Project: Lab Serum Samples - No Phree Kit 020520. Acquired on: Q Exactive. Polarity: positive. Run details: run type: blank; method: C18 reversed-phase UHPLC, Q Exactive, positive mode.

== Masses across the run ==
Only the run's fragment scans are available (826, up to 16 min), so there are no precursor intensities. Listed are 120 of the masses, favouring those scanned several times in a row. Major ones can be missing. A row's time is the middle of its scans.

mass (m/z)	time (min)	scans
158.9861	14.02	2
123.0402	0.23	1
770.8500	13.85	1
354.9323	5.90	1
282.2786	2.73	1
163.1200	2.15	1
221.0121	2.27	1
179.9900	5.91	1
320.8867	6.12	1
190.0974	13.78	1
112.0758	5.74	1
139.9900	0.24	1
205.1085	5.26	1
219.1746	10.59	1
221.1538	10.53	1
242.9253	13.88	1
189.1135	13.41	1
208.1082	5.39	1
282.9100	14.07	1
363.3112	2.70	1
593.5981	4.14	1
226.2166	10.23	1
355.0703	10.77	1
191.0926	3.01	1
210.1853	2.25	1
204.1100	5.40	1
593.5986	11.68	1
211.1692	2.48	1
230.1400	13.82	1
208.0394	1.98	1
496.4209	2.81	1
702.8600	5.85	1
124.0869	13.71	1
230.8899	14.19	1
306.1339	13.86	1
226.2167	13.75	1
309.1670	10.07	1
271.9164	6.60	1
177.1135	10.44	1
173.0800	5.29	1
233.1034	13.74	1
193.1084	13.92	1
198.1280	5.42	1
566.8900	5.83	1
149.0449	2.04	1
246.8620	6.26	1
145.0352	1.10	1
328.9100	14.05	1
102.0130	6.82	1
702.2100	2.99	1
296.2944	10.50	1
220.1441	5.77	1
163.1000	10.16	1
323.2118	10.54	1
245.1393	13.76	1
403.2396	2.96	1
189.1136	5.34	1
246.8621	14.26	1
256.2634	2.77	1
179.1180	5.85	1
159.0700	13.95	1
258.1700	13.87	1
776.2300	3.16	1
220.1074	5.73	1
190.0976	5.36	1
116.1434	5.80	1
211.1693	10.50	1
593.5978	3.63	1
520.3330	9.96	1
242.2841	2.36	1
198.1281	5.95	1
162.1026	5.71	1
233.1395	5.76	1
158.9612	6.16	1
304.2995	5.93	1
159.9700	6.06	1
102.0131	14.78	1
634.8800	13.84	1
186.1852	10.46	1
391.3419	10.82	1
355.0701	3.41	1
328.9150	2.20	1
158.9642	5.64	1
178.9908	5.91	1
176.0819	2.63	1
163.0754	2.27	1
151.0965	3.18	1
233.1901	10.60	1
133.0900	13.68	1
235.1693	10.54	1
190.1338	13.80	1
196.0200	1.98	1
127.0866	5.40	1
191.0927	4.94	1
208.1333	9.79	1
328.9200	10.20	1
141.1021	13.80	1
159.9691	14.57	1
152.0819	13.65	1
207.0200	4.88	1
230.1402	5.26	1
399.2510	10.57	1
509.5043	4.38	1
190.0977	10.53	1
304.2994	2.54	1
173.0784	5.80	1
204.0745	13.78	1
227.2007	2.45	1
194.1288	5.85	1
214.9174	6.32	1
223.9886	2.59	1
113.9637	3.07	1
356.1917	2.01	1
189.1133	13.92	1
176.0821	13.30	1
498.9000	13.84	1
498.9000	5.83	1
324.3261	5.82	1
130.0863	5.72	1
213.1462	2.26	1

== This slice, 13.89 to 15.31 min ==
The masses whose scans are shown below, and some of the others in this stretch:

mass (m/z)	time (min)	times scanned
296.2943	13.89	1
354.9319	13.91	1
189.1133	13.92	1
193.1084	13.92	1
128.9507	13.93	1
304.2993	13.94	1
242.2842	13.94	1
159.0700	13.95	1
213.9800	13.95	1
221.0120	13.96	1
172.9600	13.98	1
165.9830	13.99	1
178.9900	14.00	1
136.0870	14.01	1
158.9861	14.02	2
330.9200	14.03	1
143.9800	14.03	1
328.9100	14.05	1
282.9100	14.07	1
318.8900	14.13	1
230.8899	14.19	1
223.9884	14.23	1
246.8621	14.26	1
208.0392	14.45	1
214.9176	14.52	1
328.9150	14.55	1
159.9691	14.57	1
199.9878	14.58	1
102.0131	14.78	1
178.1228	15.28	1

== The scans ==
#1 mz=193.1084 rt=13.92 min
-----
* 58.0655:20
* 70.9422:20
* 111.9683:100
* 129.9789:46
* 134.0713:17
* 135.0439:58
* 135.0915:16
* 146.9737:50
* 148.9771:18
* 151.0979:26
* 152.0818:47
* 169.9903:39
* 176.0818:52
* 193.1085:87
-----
Tentative composition C9H13N4O+. This spectrum alone may not be enough to confirm it. Estimated probability 0.68.
Peak assignments:
  m/z 193.1085 C9H13N4O+ (precursor)
  m/z 176.0818 C9H10N3O+
  m/z 152.0818 C7H10N3O+
  m/z 151.0979 C7H11N4+
  m/z 135.0915 C8H11N2+
  m/z 135.0439 C6H5N3O+•
  m/z 134.0713 C7H8N3+
  m/z 58.0655 C3H8N+

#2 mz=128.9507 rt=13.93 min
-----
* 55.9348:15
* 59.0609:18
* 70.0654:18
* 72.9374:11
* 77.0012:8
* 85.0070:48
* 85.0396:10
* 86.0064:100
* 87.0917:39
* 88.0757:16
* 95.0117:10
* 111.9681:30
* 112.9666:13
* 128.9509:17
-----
Reads as inorganic or metal-containing ion. A better scan would help confirm this. Estimated probability 0.78.

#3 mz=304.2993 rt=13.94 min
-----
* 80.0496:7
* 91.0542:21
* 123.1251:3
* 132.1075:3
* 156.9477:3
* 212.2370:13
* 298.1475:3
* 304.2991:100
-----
Not annotated.

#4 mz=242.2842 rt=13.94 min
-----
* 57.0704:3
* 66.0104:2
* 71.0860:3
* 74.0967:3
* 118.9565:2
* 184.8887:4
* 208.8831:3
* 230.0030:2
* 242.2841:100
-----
Ion formula C16H36N+; adduct and structure open.

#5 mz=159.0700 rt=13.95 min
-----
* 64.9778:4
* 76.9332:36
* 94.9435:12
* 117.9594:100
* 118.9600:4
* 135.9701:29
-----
Reads as inorganic or metal-containing ion. Estimated probability 0.80.

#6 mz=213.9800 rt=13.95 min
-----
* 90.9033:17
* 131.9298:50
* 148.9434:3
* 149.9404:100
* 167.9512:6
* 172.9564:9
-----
Reads as inorganic or metal-containing ion. Estimated probability 0.80.

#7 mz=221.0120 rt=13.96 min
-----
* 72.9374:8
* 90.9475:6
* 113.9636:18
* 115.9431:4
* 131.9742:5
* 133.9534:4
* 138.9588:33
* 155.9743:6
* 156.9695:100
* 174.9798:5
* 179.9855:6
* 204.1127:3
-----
Reads as inorganic or metal-containing ion. Estimated probability 0.80.

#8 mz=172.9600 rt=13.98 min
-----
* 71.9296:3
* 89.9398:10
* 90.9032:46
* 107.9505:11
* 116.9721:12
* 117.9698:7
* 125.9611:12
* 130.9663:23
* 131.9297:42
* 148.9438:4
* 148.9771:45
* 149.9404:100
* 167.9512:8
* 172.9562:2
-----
Reads as inorganic or metal-containing ion. Estimated probability 0.80.

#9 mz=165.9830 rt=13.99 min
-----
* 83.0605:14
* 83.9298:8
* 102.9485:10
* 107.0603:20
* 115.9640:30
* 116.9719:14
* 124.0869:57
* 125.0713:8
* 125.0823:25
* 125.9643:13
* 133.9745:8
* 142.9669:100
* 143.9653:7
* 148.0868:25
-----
Unassigned.

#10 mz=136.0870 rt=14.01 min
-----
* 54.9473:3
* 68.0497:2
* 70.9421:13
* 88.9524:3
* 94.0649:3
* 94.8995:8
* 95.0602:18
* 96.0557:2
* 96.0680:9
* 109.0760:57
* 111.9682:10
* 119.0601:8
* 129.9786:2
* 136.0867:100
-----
Ion formula C7H10N3+; adduct and structure open. Estimated probability 1.00.
Peak assignments:
  m/z 136.0867 C7H10N3+ (precursor)
  m/z 119.0601 C7H7N2+
  m/z 109.0760 C6H9N2+
  m/z 96.0557 C4H6N3+
  m/z 95.0602 C5H7N2+
  m/z 94.0649 C6H8N+

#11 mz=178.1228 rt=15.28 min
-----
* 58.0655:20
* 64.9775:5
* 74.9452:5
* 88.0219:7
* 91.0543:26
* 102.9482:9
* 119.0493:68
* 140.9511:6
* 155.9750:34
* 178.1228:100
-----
Ion formula C11H16NO+; adduct and structure open. Estimated probability 1.00.
Peak assignments:
  m/z 178.1228 C11H16NO+ (precursor)
  m/z 119.0493 C8H7O+
  m/z 91.0543 C7H7+
  m/z 58.0655 C3H8N+
Ranked candidates for C11H16NO [M]+:
  trimethyl(phenacyl)azanium, C[N+](C)(C)CC(=O)c1ccccc1 23%
  (3-formylphenyl)methyl-trimethylazanium, C[N+](C)(C)Cc1cccc(C=O)c1 18%
  (2-formylphenyl)methyl-trimethylazanium, C[N+](C)(C)Cc1ccccc1C=O 17%
  (4-formylphenyl)methyl-trimethylazanium, C[N+](C)(C)Cc1ccc(C=O)cc1 4%
  not listed 38%

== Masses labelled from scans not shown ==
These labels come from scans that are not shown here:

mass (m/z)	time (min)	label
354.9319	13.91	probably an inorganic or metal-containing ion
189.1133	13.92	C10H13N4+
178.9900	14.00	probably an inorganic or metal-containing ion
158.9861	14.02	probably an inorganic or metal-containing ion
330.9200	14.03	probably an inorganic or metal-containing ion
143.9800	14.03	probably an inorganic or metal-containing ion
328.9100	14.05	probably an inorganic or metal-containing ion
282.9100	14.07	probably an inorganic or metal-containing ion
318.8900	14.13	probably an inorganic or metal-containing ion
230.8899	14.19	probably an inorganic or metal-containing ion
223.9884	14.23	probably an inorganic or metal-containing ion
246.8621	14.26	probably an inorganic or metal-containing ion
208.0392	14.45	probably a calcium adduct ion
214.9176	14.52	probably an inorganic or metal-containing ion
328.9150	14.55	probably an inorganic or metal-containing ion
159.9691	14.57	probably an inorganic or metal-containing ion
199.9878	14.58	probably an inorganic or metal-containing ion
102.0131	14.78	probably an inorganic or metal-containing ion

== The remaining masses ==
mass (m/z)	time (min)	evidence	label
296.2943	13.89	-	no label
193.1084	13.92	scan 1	tentatively C9H13N4O+
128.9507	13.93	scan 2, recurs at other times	probably an inorganic or metal-containing ion (perhaps background, or a peak's tail)
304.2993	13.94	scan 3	no label
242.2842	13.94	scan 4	probably C16H36N+
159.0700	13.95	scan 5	probably an inorganic or metal-containing ion
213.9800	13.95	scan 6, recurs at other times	probably an inorganic or metal-containing ion (perhaps background, or a peak's tail)
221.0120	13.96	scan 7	probably an inorganic or metal-containing ion
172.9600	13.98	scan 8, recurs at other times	probably an inorganic or metal-containing ion (perhaps background, or a peak's tail)
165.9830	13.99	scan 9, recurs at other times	no label (perhaps background, or a peak's tail)
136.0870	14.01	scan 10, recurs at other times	C7H10N3+ (perhaps background, or a peak's tail)
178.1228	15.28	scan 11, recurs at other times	C11H16NO+ (perhaps background, or a peak's tail)